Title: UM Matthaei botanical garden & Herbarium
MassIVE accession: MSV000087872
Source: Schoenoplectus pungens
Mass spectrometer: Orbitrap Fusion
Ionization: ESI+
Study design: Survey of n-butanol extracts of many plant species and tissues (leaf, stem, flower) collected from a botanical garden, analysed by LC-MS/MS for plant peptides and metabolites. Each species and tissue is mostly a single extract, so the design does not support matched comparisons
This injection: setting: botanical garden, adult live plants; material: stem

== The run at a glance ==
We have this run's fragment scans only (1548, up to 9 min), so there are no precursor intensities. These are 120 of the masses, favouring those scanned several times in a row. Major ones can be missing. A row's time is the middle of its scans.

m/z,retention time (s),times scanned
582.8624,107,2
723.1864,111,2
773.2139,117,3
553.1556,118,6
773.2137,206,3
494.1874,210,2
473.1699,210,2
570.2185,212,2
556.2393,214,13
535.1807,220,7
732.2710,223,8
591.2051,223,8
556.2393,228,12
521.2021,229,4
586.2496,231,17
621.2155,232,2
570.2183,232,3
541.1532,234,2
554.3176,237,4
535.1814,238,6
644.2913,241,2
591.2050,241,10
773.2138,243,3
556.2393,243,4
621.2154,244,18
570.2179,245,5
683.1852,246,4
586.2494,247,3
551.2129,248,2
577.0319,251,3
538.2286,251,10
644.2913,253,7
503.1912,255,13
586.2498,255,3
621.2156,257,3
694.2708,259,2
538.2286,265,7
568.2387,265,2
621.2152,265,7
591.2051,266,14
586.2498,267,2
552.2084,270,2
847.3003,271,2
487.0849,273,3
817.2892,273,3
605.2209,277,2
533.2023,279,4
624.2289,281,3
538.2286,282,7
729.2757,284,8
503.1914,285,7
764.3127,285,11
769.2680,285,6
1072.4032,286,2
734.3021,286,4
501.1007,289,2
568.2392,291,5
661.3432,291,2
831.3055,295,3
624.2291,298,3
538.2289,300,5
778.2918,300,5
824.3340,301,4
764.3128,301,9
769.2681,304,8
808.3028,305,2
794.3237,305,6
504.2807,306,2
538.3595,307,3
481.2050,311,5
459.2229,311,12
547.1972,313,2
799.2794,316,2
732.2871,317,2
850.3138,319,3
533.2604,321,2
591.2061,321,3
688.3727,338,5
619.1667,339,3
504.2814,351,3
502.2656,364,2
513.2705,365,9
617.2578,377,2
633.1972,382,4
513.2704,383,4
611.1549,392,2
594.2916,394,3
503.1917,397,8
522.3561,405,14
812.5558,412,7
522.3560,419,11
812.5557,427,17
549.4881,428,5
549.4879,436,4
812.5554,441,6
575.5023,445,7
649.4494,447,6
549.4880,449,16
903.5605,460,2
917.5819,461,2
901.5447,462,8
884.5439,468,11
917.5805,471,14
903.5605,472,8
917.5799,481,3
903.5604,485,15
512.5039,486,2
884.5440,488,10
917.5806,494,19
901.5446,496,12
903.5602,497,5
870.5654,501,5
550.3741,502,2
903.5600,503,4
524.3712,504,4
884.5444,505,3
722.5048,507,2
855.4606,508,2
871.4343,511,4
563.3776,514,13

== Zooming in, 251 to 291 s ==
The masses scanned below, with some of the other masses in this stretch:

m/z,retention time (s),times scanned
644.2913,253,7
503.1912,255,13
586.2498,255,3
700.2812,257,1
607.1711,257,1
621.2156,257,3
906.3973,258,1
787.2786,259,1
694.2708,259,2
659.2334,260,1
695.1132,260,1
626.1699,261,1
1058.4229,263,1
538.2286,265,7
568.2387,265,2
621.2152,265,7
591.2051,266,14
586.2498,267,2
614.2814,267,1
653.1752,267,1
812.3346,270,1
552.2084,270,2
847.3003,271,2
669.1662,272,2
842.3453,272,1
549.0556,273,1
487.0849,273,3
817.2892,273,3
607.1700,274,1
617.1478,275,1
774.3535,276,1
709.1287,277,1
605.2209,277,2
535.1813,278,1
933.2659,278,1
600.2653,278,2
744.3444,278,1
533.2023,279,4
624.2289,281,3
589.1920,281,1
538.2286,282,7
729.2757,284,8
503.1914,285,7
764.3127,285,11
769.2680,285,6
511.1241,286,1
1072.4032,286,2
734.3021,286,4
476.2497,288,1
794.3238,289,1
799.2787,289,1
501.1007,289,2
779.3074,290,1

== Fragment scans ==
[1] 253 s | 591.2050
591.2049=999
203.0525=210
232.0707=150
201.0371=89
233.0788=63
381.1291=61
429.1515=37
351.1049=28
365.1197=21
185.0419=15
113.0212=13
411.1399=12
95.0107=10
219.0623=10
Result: Assigned product ions: 203.0525 C6H12NaO6+, 201.0371 C6H10NaO6+, 185.0419 C6H10NaO5+, 113.0212 C3H6NaO3+. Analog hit: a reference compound | COc1ccc(C(OC2OC(CO)C(O)C(O)C2O)C(CO)Oc2ccc(C=CCO)cc2OC)cc1O | [M+Na]+ | delta +30.0106 | +CH2O. That gives C27H36O13 ([M+Na]+). The scaffold is a hypothesis.

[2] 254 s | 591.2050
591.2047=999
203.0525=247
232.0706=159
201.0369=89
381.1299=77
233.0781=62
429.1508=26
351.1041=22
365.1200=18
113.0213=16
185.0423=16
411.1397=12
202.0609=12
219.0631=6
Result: Assigned ions: 203.0525 C6H12NaO6+, 201.0369 C6H10NaO6+, 185.0423 C6H10NaO5+, 113.0213 C3H6NaO3+. Level 3: related to the [M+Na]+ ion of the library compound, COc1ccc(C(OC2OC(CO)C(O)C(O)C2O)C(CO)Oc2ccc(C=CCO)cc2OC)cc1O, with +CH2O (+30.0106 Da). Formula C27H36O13, [M+Na]+. The scaffold is a hypothesis.

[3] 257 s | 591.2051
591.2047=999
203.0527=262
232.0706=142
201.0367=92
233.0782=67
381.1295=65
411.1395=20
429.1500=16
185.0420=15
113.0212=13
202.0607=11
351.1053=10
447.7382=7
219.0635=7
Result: Fragment formulas: 203.0527 C6H12NaO6+, 201.0367 C6H10NaO6+. Ion C27H36NaO13+, likely [M+Na]+ of C27H36O13; structure open. (p = 0.96).
Structure candidates for C27H36O13 [M+Na]+, most likely first: Guaiacylglycerol beta-sinapyl ether 7-O-glucoside, COc1cc(C(OC2OC(CO)C(O)C(O)C2O)C(CO)Oc2c(OC)cc(C=CCO)cc2OC)ccc1O (46%); COc1cc(C=CCO)ccc1OC(CO)C(OC1OC(CO)C(O)C(O)C1O)c1cc(OC)c(O)c(OC)c1 (13%); Citrusin B, COc1cc(C(O)C(CO)Oc2c(OC)cc(C=CCO)cc2OC)ccc1OC1OC(CO)C(O)C(O)C1O (6%); not listed (35%)

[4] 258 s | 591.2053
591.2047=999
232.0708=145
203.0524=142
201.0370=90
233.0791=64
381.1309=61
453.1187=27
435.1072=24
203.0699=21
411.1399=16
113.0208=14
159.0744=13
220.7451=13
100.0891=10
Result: Ion C27H36NaO13+, likely [M+Na]+ of C27H36O13; structure open. (p = 0.94).
Structure candidates for C27H36O13 [M+Na]+, most likely first: Guaiacylglycerol beta-sinapyl ether 7-O-glucoside, COc1cc(C(OC2OC(CO)C(O)C(O)C2O)C(CO)Oc2c(OC)cc(C=CCO)cc2OC)ccc1O (46%); COc1cc(C=CCO)ccc1OC(CO)C(OC1OC(CO)C(O)C(O)C1O)c1cc(OC)c(O)c(OC)c1 (13%); Citrusin B, COc1cc(C(O)C(CO)Oc2c(OC)cc(C=CCO)cc2OC)ccc1OC1OC(CO)C(O)C(O)C1O (6%); not listed (35%)

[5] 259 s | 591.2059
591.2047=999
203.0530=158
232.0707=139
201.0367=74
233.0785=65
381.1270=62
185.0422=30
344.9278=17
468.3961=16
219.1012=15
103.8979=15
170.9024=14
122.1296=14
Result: Ion C27H36NaO13+, likely [M+Na]+ of C27H36O13; structure open. (p = 0.94).
Structure candidates for C27H36O13 [M+Na]+, most likely first: Guaiacylglycerol beta-sinapyl ether 7-O-glucoside, COc1cc(C(OC2OC(CO)C(O)C(O)C2O)C(CO)Oc2c(OC)cc(C=CCO)cc2OC)ccc1O (46%); COc1cc(C=CCO)ccc1OC(CO)C(OC1OC(CO)C(O)C(O)C1O)c1cc(OC)c(O)c(OC)c1 (13%); Citrusin B, COc1cc(C(O)C(CO)Oc2c(OC)cc(C=CCO)cc2OC)ccc1OC1OC(CO)C(O)C(O)C1O (6%); not listed (35%)

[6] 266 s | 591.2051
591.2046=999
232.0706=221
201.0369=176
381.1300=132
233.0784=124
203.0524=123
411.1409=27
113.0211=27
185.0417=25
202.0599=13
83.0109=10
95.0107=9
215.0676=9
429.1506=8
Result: Ion C27H36NaO13+, likely [M+Na]+ of C27H36O13; structure open. (p = 0.96).
Structure candidates for C27H36O13 [M+Na]+, most likely first: Guaiacylglycerol beta-sinapyl ether 7-O-glucoside, COc1cc(C(OC2OC(CO)C(O)C(O)C2O)C(CO)Oc2c(OC)cc(C=CCO)cc2OC)ccc1O (46%); COc1cc(C=CCO)ccc1OC(CO)C(OC1OC(CO)C(O)C(O)C1O)c1cc(OC)c(O)c(OC)c1 (13%); Citrusin B, COc1cc(C(O)C(CO)Oc2c(OC)cc(C=CCO)cc2OC)ccc1OC1OC(CO)C(O)C(O)C1O (6%); not listed (35%)

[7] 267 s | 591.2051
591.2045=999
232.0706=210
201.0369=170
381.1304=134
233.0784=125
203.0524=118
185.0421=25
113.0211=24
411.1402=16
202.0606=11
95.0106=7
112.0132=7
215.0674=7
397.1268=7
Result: Assigned ions: 233.0784 C11H14NaO4+, 203.0524 C6H12NaO6+, 201.0369 C6H10NaO6+, 185.0421 C6H10NaO5+, 113.0211 C3H6NaO3+. Ion C27H36NaO13+, likely [M+Na]+ of C27H36O13; structure open. (p = 0.96).
Structure candidates for C27H36O13 [M+Na]+, most likely first: Guaiacylglycerol beta-sinapyl ether 7-O-glucoside, COc1cc(C(OC2OC(CO)C(O)C(O)C2O)C(CO)Oc2c(OC)cc(C=CCO)cc2OC)ccc1O (46%); COc1cc(C=CCO)ccc1OC(CO)C(OC1OC(CO)C(O)C(O)C1O)c1cc(OC)c(O)c(OC)c1 (13%); Citrusin B, COc1cc(C(O)C(CO)Oc2c(OC)cc(C=CCO)cc2OC)ccc1OC1OC(CO)C(O)C(O)C1O (6%); not listed (35%)

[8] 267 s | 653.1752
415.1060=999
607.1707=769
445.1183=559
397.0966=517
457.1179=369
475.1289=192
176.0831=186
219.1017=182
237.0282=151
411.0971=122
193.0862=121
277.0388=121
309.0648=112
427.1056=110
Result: Precursor loses CH2O2 to 607.1707. Formula candidates: C26H37O17S+, score 0.60. The first would be C26H36O17S as [M+H]+. Under C26H37O17S+: fragments: 607.1707 C25H35O15S+, 445.1183 C19H25O10S+, 415.1060 C18H23O9S+.

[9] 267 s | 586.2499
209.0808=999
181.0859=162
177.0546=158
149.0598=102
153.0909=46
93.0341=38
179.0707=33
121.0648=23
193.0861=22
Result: This mass peaks at the same time as that of scan 1, and the two masses fit one molecule, C27H36O13, as [M+Na]+ there and [M+NH4]+ here. Fragments: 209.0808 C11H13O4+, 181.0859 C10H13O3+, 177.0546 C10H9O3+. Tentatively Citrusin B, COc1cc(C(O)C(CO)Oc2c(OC)cc(C=CCO)cc2OC)ccc1OC1OC(CO)C(O)C(O)C1O or a related isomer (C27H36O13, [M+NH4]+). (p = 0.52).
Structure candidates for C27H36O13 [M+NH4]+, most likely first: Citrusin B, COc1cc(C(O)C(CO)Oc2c(OC)cc(C=CCO)cc2OC)ccc1OC1OC(CO)C(O)C(O)C1O (30%); Guaiacylglycerol beta-sinapyl ether 7-O-glucoside, COc1cc(C(OC2OC(CO)C(O)C(O)C2O)C(CO)Oc2c(OC)cc(C=CCO)cc2OC)ccc1O (11%); COc1cc(C(O)C(CO)Oc2c(OC)cc(C=CCOC3OC(CO)C(O)C(O)C3O)cc2OC)ccc1O (3%); not listed (56%)

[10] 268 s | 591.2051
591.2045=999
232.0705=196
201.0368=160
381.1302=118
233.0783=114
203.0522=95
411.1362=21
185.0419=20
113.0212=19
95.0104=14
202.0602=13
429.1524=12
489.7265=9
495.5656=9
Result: Comes out with scan 9, and the two masses fit one molecule, C27H36O13, as [M+NH4]+ there and [M+Na]+ here. That would make the ion C27H36NaO13+.
Structure candidates for C27H36O13 [M+Na]+, most likely first: Guaiacylglycerol beta-sinapyl ether 7-O-glucoside, COc1cc(C(OC2OC(CO)C(O)C(O)C2O)C(CO)Oc2c(OC)cc(C=CCO)cc2OC)ccc1O (46%); COc1cc(C=CCO)ccc1OC(CO)C(OC1OC(CO)C(O)C(O)C1O)c1cc(OC)c(O)c(OC)c1 (13%); Citrusin B, COc1cc(C(O)C(CO)Oc2c(OC)cc(C=CCO)cc2OC)ccc1OC1OC(CO)C(O)C(O)C1O (6%); not listed (35%)

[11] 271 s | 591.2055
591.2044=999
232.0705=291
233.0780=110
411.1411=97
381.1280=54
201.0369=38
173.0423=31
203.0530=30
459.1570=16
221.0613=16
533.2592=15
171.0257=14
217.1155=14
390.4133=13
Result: Elutes with scan 9, and the two masses fit one molecule, C27H36O13, as [M+NH4]+ there and [M+Na]+ here. That would make the ion C27H36NaO13+.
Structure candidates for C27H36O13 [M+Na]+, most likely first: Guaiacylglycerol beta-sinapyl ether 7-O-glucoside, COc1cc(C(OC2OC(CO)C(O)C(O)C2O)C(CO)Oc2c(OC)cc(C=CCO)cc2OC)ccc1O (27%); Citrusin B, COc1cc(C(O)C(CO)Oc2c(OC)cc(C=CCO)cc2OC)ccc1OC1OC(CO)C(O)C(O)C1O (19%); not listed (54%)

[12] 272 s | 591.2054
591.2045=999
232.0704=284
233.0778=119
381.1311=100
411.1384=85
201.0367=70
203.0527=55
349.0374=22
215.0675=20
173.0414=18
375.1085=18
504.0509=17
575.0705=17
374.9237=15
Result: Comes out with scan 9, and together they fit one molecule, C27H36O13, as [M+NH4]+ there and [M+Na]+ here. So this ion is probably C27H36NaO13+.
Structure candidates for C27H36O13 [M+Na]+, most likely first: Guaiacylglycerol beta-sinapyl ether 7-O-glucoside, COc1cc(C(OC2OC(CO)C(O)C(O)C2O)C(CO)Oc2c(OC)cc(C=CCO)cc2OC)ccc1O (46%); COc1cc(C=CCO)ccc1OC(CO)C(OC1OC(CO)C(O)C(O)C1O)c1cc(OC)c(O)c(OC)c1 (13%); Citrusin B, COc1cc(C(O)C(CO)Oc2c(OC)cc(C=CCO)cc2OC)ccc1OC1OC(CO)C(O)C(O)C1O (6%); not listed (35%)

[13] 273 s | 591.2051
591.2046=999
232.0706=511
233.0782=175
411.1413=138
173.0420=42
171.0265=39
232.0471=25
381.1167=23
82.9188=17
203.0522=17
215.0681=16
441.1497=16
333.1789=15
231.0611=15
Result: Appears at about the same time as scan 9, and together they fit one molecule, C27H36O13, as [M+NH4]+ there and [M+Na]+ here. So this ion is probably C27H36NaO13+.
Structure candidates for C27H36O13 [M+Na]+, most likely first: Guaiacylglycerol beta-sinapyl ether 7-O-glucoside, COc1cc(C(OC2OC(CO)C(O)C(O)C2O)C(CO)Oc2c(OC)cc(C=CCO)cc2OC)ccc1O (27%); Citrusin B, COc1cc(C(O)C(CO)Oc2c(OC)cc(C=CCO)cc2OC)ccc1OC1OC(CO)C(O)C(O)C1O (19%); not listed (54%)

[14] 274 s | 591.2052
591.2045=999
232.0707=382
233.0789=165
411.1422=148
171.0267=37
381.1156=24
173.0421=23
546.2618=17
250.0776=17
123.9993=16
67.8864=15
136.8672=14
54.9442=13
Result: Elutes with scan 9, and together they fit one molecule, C27H36O13, as [M+NH4]+ there and [M+Na]+ here. So this ion is probably C27H36NaO13+.
Structure candidates for C27H36O13 [M+Na]+, most likely first: Guaiacylglycerol beta-sinapyl ether 7-O-glucoside, COc1cc(C(OC2OC(CO)C(O)C(O)C2O)C(CO)Oc2c(OC)cc(C=CCO)cc2OC)ccc1O (27%); Citrusin B, COc1cc(C(O)C(CO)Oc2c(OC)cc(C=CCO)cc2OC)ccc1OC1OC(CO)C(O)C(O)C1O (19%); not listed (54%)

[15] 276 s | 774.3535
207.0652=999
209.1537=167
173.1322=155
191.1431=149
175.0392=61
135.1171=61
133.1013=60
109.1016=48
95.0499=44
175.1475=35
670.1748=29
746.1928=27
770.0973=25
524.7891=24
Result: By mass alone: 135.1171 C10H15+, 133.1013 C10H13+.

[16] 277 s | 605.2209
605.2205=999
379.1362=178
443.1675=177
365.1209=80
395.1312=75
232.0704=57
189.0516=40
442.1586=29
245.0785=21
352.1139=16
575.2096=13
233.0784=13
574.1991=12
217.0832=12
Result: Ion C28H38NaO13+, likely [M+Na]+ of C28H38O13; structure open. (p = 1.00).
Structure candidates for C28H38O13 [M+Na]+, most likely first: COc1cc(C=CCO)cc(OC)c1OC(CO)Cc1cc(OC)c(OC2OC(CO)C(O)C(O)C2O)c(OC)c1 (in silico) (16%); COc1cc(C=CCO)cc(OC)c1OC(C)C(O)c1cc(OC)c(OC2OC(CO)C(O)C(O)C2O)c(OC)c1 (7%); not listed (77%)

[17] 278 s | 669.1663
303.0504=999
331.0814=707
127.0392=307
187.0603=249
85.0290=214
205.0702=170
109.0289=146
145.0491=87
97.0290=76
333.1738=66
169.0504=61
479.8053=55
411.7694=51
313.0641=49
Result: Ion C29H33O18+, likely [M+H]+ of C29H32O18; structure open. (p = 0.94) Class: Flavonoids.

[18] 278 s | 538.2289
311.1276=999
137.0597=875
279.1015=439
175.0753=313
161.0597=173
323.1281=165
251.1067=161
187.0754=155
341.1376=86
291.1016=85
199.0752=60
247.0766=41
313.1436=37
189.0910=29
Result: C26H32O11, [M+NH4]+: Dehydrodiconiferyl alcohol 4-O-beta-D-glucopyranoside or an isomer (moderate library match). OCC1OC(Oc2ccc(C3Oc4c(OC)cc(C=CCO)cc4C3CO)cc2OC)C(O)C(O)C1O. (Phenylpropanoids and polyketides > 2-arylbenzofuran flavonoids)

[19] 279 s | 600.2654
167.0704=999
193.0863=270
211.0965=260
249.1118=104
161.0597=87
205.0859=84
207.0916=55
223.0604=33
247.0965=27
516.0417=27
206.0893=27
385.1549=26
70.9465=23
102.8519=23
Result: Appears at about the same time as scan 16, and the two masses fit one molecule, C28H38O13, as [M+Na]+ there and [M+NH4]+ here. That would make the ion C28H42NO13+.
Structure candidates for C28H38O13 [M+NH4]+, most likely first: COc1cc(C=CCO)cc(OC)c1OC(CO)Cc1cc(OC)c(OC2OC(CO)C(O)C(O)C2O)c(OC)c1 (in silico) (7%); COc1cc(CC(COC2OC(CO)C(O)C(O)C2O)Oc2c(OC)cc(C=CCO)cc2OC)cc(OC)c1O (in silico) (4%); not listed (89%)

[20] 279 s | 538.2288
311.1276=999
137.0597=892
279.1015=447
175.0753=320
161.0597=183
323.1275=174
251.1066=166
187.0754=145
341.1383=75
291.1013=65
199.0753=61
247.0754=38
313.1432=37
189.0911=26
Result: Level 3: C26H32O11 | [M+NH4]+ | Dehydrodiconiferyl alcohol 4-O-beta-D-glucopyranoside or isomer | COc1cc(C2Oc3c(OC)cc(C=CCO)cc3C2CO)ccc1OC1OC(CO)C(O)C(O)C1O. Class: 2-arylbenzofuran flavonoids.

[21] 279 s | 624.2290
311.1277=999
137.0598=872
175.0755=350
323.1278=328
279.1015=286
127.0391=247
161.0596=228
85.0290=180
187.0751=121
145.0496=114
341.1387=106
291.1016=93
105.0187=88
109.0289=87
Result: Fragment formulas: 311.1277 C19H19O4+, 137.0598 C8H9O2+. Ion C29H38NO14+, likely [M+NH4]+ of C29H34O14; structure open. (p = 0.98) Class: 2-arylbenzofuran flavonoids.

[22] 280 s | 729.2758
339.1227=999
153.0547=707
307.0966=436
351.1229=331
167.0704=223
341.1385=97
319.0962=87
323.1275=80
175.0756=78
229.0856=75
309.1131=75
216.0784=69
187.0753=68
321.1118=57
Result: Assigned ions: 339.1227 C20H19O5+, 153.0547 C8H9O3+. Ion formula C37H45O15+; adduct and structure open. (p = 0.92)

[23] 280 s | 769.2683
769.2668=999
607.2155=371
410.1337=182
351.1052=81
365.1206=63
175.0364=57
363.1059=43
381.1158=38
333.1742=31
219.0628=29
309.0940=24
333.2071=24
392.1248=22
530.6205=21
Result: Ion C37H46NaO16+, likely [M+Na]+ of C37H46O16; structure open. (p = 0.97).
Structure candidates for C37H46O16 [M+Na]+, most likely first: COc1cc(C2OCC3C(c4cc(OC)c(OC(CO)C(O)c5ccc(OC6OC(CO)C(O)C(O)C6O)c(OC)c5)c(OC)c4)OCC23)ccc1O (in silico) (14%); COc1cc(C2OC(c3cc(OC)c(OC(CO)C(O)c4ccc(OC5OC(CO)C(O)C(O)C5O)c(OC)c4)c(OC)c3)C3COCC23)ccc1O (4%); not listed (82%)

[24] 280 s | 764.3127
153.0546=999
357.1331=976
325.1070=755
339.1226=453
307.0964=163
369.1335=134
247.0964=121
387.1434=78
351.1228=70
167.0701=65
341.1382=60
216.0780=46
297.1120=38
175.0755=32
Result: Comes out with scan 23, and together they fit one molecule, C37H46O16, as [M+Na]+ there and [M+NH4]+ here. Tentatively COc1cc(C(O)C(CO)Oc2c(OC)cc(C3Oc4c(OC)cc(C=CCO)cc4C3COC3OC(CO)C(O)C(O)C3O)cc2OC)ccc1O or a related isomer (C37H46O16, [M+NH4]+). (p = 0.50).
Structure candidates for C37H46O16 [M+NH4]+, most likely first: COc1cc(C(O)C(CO)Oc2c(OC)cc(C3Oc4c(OC)cc(C=CCO)cc4C3COC3OC(CO)C(O)C(O)C3O)cc2OC)ccc1O (13%); COc1cc(C(O)C(CO)Oc2c(OC)cc(C3Oc4c(OC)cc(C=CCO)cc4C3CO)cc2OC)ccc1OC1OC(CO)C(O)C(O)C1O (in silico) (3%); not listed (84%)

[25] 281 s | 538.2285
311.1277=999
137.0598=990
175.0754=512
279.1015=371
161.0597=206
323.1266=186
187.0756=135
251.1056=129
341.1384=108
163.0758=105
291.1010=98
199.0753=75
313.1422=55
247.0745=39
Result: Fragments: 311.1277 C19H19O4+, 279.1015 C18H15O3+, 175.0754 C11H11O2+, 137.0598 C8H9O2+. Tentatively COc1cc(C2Oc3c(OC)cc(C=CCO)cc3C2COC2OC(CO)C(O)C(O)C2O)ccc1O or a related isomer (C26H32O11, [M+NH4]+). (p = 0.51) Class: 2-arylbenzofuran flavonoids.

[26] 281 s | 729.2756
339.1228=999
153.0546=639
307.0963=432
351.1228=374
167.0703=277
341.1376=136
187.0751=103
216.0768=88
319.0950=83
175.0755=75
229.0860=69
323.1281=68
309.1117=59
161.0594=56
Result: Comes out with scan 24, and the two masses fit one molecule, C37H46O16, as [M+NH4]+ there and [M+H-H2O]+ here. That would make the ion C37H45O15+.

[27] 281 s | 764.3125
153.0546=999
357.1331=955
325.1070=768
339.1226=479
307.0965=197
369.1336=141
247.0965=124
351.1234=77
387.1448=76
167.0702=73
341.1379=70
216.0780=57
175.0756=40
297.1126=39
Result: Comes out with scan 23, and together they fit one molecule, C37H46O16, as [M+Na]+ there and [M+NH4]+ here. Tentatively COc1cc(C(O)C(CO)Oc2c(OC)cc(C3Oc4c(OC)cc(C=CCO)cc4C3COC3OC(CO)C(O)C(O)C3O)cc2OC)ccc1O or a related isomer (C37H46O16, [M+NH4]+). (p = 0.50).
Structure candidates for C37H46O16 [M+NH4]+, most likely first: COc1cc(C(O)C(CO)Oc2c(OC)cc(C3Oc4c(OC)cc(C=CCO)cc4C3COC3OC(CO)C(O)C(O)C3O)cc2OC)ccc1O (13%); COc1cc(C(O)C(CO)Oc2c(OC)cc(C3Oc4c(OC)cc(C=CCO)cc4C3CO)cc2OC)ccc1OC1OC(CO)C(O)C(O)C1O (in silico) (3%); not listed (84%)

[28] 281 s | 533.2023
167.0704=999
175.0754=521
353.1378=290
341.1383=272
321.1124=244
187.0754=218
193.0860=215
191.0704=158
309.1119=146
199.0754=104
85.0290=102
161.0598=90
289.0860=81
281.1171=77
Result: Tentatively COc1cc(C2Oc3c(OC)cc(C=CCO)cc3C2COC2OC(CO)C(O)C(O)C2O)cc(OC)c1O or a related isomer (C27H34O12, [M+H-H2O]+). (p = 0.52) Class: 2-arylbenzofuran flavonoids.

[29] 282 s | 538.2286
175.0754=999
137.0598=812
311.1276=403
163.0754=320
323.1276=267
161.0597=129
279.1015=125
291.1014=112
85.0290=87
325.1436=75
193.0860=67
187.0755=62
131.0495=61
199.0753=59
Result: Fragments: 311.1276 C19H19O4+, 175.0754 C11H11O2+, 137.0598 C8H9O2+. Tentatively COc1cc(C2Oc3c(OC)cc(C=CCO)cc3C2COC2OC(CO)C(O)C(O)C2O)ccc1O or a related isomer (C26H32O11, [M+NH4]+). (p = 0.52) Class: 2-arylbenzofuran flavonoids.

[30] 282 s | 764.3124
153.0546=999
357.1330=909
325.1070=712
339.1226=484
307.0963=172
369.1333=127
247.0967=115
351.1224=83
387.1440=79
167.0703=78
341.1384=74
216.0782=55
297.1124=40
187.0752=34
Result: Appears at about the same time as scan 23, and the two masses fit one molecule, C37H46O16, as [M+Na]+ there and [M+NH4]+ here. Assigned ions: 357.1330 C20H21O6+, 325.1070 C19H17O5+, 153.0546 C8H9O3+. Tentatively COc1cc(C(O)C(CO)Oc2c(OC)cc(C3Oc4c(OC)cc(C=CCO)cc4C3COC3OC(CO)C(O)C(O)C3O)cc2OC)ccc1O or a related isomer (C37H46O16, [M+NH4]+). (p = 0.50).
Structure candidates for C37H46O16 [M+NH4]+, most likely first: COc1cc(C(O)C(CO)Oc2c(OC)cc(C3Oc4c(OC)cc(C=CCO)cc4C3COC3OC(CO)C(O)C(O)C3O)cc2OC)ccc1O (13%); COc1cc(C(O)C(CO)Oc2c(OC)cc(C3Oc4c(OC)cc(C=CCO)cc4C3CO)cc2OC)ccc1OC1OC(CO)C(O)C(O)C1O (in silico) (3%); not listed (84%)

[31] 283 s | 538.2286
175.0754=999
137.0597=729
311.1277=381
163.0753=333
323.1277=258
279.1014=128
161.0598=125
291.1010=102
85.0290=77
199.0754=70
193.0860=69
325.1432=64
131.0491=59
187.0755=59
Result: Tentatively COc1cc(C2Oc3c(OC)cc(C=CCO)cc3C2COC2OC(CO)C(O)C(O)C2O)ccc1O or a related isomer (C26H32O11, [M+NH4]+). (p = 0.52) Class: 2-arylbenzofuran flavonoids.

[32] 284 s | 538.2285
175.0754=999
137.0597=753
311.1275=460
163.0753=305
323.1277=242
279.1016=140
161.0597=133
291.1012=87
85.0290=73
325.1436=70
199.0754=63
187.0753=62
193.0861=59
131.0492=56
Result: Fragments: 311.1275 C19H19O4+, 279.1016 C18H15O3+, 175.0754 C11H11O2+, 163.0753 C10H11O2+, 161.0597 C10H9O2+, 137.0597 C8H9O2+. Tentatively COc1cc(C2Oc3c(OC)cc(C=CCO)cc3C2COC2OC(CO)C(O)C(O)C2O)ccc1O or a related isomer (C26H32O11, [M+NH4]+). (p = 0.52) Class: 2-arylbenzofuran flavonoids.

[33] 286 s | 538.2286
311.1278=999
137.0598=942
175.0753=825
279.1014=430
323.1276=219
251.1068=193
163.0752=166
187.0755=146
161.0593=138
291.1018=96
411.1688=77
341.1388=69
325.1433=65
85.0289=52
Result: Assigned product ions: 311.1278 C19H19O4+, 137.0598 C8H9O2+. Tentatively COc1cc(C2Oc3c(OC)cc(C=CCO)cc3C2COC2OC(CO)C(O)C(O)C2O)ccc1O or a related isomer (C26H32O11, [M+NH4]+). (p = 0.52) Class: 2-arylbenzofuran flavonoids.

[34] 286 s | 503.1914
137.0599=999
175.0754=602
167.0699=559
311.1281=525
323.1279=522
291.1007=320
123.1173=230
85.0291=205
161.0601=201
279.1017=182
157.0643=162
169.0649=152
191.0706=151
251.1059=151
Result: Comes out with scan 18, and together they fit one molecule, C26H32O11, as [M+NH4]+ there and [M+H-H2O]+ here. Precursor loses C6H12O6 to 323.1279. Peaks explained: 311.1281 C19H19O4+, 175.0754 C11H11O2+, 167.0699 C9H11O3+, 137.0599 C8H9O2+. [M+H-H2O]+ of C26H32O11; probably Dehydrodiconiferyl alcohol 4-O-beta-D-glucopyranoside, COc1cc(C2Oc3c(OC)cc(C=CCO)cc3C2CO)ccc1OC1OC(CO)C(O)C(O)C1O or a near isomer. (p = 0.77).
Structure candidates for C26H32O11 [M+H-H2O]+, most likely first: Dehydrodiconiferyl alcohol 4-O-beta-D-glucopyranoside, COc1cc(C2Oc3c(OC)cc(C=CCO)cc3C2CO)ccc1OC1OC(CO)C(O)C(O)C1O (17%); not listed (83%)

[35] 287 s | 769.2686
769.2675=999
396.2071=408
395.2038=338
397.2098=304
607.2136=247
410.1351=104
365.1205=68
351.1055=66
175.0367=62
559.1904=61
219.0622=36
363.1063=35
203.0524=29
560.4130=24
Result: Elutes with scan 24, and the two masses fit one molecule, C37H46O16, as [M+NH4]+ there and [M+Na]+ here. From this scan alone: Tentatively COc1cc(C2OC(c3cc(OC)c(OC(CO)C(O)c4ccc(OC5OC(CO)C(O)C(O)C5O)c(OC)c4)c(OC)c3)C3COCC23)ccc1O or a related isomer (C37H46O16, [M+Na]+). This scan alone may not settle the call. (p = 0.50)

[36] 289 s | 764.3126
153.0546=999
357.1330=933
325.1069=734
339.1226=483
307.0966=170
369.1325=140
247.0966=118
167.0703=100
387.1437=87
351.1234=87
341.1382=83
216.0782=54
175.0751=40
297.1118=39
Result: Appears at about the same time as scan 23, and the two masses fit one molecule, C37H46O16, as [M+Na]+ there and [M+NH4]+ here. Tentatively COc1cc(C(O)C(CO)Oc2c(OC)cc(C3Oc4c(OC)cc(C=CCO)cc4C3COC3OC(CO)C(O)C(O)C3O)cc2OC)ccc1O or a related isomer (C37H46O16, [M+NH4]+). (p = 0.50). Class: 2-arylbenzofuran flavonoids.
Structure candidates for C37H46O16 [M+NH4]+, most likely first: COc1cc(C(O)C(CO)Oc2c(OC)cc(C3Oc4c(OC)cc(C=CCO)cc4C3COC3OC(CO)C(O)C(O)C3O)cc2OC)ccc1O (13%); COc1cc(C(O)C(CO)Oc2c(OC)cc(C3Oc4c(OC)cc(C=CCO)cc4C3CO)cc2OC)ccc1OC1OC(CO)C(O)C(O)C1O (in silico) (3%); not listed (84%)

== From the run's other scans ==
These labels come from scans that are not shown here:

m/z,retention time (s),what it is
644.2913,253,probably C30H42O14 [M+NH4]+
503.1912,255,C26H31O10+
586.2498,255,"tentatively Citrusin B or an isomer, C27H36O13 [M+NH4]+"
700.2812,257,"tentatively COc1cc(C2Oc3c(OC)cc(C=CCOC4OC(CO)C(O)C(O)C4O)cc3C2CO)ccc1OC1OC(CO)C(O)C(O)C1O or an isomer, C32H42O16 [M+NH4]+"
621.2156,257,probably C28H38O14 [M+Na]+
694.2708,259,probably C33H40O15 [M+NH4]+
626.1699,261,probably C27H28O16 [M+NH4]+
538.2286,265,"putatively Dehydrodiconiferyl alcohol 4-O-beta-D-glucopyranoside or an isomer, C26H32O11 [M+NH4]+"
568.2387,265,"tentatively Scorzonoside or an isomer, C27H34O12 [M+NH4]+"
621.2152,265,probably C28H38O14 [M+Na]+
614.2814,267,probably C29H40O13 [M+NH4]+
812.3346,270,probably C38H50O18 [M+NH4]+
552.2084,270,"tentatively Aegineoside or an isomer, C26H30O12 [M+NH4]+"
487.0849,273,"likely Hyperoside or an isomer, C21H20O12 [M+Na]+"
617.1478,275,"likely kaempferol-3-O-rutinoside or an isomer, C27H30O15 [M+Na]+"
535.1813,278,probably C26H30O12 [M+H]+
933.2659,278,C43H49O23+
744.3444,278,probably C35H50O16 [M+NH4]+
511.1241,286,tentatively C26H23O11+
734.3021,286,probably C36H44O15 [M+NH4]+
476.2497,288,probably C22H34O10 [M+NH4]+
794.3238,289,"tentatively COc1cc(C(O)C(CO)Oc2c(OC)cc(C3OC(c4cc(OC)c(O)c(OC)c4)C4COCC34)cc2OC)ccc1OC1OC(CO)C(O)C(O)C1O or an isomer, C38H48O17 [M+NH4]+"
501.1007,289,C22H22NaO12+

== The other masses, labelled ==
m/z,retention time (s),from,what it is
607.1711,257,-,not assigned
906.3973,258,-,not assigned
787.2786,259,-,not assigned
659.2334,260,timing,probably [M+H-H2O]+ of the molecule that gives 694.2708 (C33H40O15)
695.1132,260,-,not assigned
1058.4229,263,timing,probably [2M+NH4]+ of the molecule that gives 538.2286 (C26H32O11)
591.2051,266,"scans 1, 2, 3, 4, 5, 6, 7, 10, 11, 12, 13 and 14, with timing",probably [M+Na]+ of the molecule that gives 586.2498 (tentatively Citrusin B or an isomer)
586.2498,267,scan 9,"tentatively Citrusin B or an isomer, C27H36O13 [M+NH4]+"
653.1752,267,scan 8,not assigned
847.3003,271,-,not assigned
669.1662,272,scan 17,probably C29H32O18 [M+H]+
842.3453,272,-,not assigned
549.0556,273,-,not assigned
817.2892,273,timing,probably [M+Na]+ of the molecule that gives 812.3346 (C38H50O18)
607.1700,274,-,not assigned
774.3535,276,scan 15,not assigned
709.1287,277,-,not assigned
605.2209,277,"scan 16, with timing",probably [M+Na]+ of the molecule that gives 600.2653 (C28H38O13)
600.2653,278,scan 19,probably C28H38O13 [M+NH4]+
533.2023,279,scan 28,"tentatively COc1cc(C2Oc3c(OC)cc(C=CCO)cc3C2COC2OC(CO)C(O)C(O)C2O)cc(OC)c1O or an isomer, C27H34O12 [M+H-H2O]+"
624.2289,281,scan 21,probably C29H34O14 [M+NH4]+
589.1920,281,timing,probably [M+H-H2O]+ of the molecule that gives 624.2289 (C29H34O14)
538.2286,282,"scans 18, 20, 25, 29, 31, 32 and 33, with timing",probably [M+NH4]+ of the molecule that gives 503.1914 (C26H32O11)
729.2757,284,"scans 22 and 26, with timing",probably [M+H-H2O]+ of the molecule that gives 764.3127 (C37H46O16)
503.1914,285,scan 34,"likely Dehydrodiconiferyl alcohol 4-O-beta-D-glucopyranoside or an isomer, C26H32O11 [M+H-H2O]+"
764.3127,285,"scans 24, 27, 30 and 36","tentatively COc1cc(C(O)C(CO)Oc2c(OC)cc(C3Oc4c(OC)cc(C=CCO)cc4C3COC3OC(CO)C(O)C(O)C3O)cc2OC)ccc1O or an isomer, C37H46O16 [M+NH4]+"
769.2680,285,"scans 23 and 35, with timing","tentatively COc1cc(C2OC(c3cc(OC)c(OC(CO)C(O)c4ccc(OC5OC(CO)C(O)C(O)C5O)c(OC)c4)c(OC)c3)C3COCC23)ccc1O or an isomer, C37H46O16 [M+Na]+, though it may just be [M+Na]+ of the molecule that gives 764.3127 (C37H46O16)"
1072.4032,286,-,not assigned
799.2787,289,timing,probably [M+Na]+ of the molecule that gives 794.3238 (C38H48O17)
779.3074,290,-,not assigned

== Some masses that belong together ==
- At 259 s, 2 masses probably come from one molecule, C33H40O15: 694.2708 [M+NH4]+ and 659.2334 [M+H-H2O]+.
- At 265 s, 2 masses probably come from one molecule, putatively Dehydrodiconiferyl alcohol 4-O-beta-D-glucopyranoside or an isomer (C26H32O11): 538.2286 [M+NH4]+ and 1058.4229 [2M+NH4]+.
- At 267 s, 2 masses probably come from one molecule, tentatively Citrusin B or an isomer (C27H36O13): 586.2498 [M+NH4]+ and 591.2051 [M+Na]+.
- At 270 s, 2 masses probably come from one molecule, C38H50O18: 812.3346 [M+NH4]+ and 817.2892 [M+Na]+.
- At 278 s, 2 masses probably come from one molecule, C28H38O13: 600.2653 [M+NH4]+ and 605.2209 [M+Na]+.
- At 281 s, 2 masses probably come from one molecule, C29H34O14: 624.2289 [M+NH4]+ and 589.1920 [M+H-H2O]+.
- At 285 s, 2 masses probably come from one molecule, likely Dehydrodiconiferyl alcohol 4-O-beta-D-glucopyranoside or an isomer (C26H32O11): 503.1914 [M+H-H2O]+ and 538.2286 [M+NH4]+.
- At 285 s, 2 masses probably come from one molecule, tentatively COc1cc(C(O)C(CO)Oc2c(OC)cc(C3Oc4c(OC)cc(C=CCO)cc4C3COC3OC(CO)C(O)C(O)C3O)cc2OC)ccc1O or an isomer (C37H46O16): 764.3127 [M+NH4]+ and 729.2757 [M+H-H2O]+.
- At 289 s, 2 masses probably come from one molecule, tentatively COc1cc(C(O)C(CO)Oc2c(OC)cc(C3OC(c4cc(OC)c(O)c(OC)c4)C4COCC34)cc2OC)ccc1OC1OC(CO)C(O)C(O)C1O or an isomer (C38H48O17): 794.3238 [M+NH4]+ and 799.2787 [M+Na]+.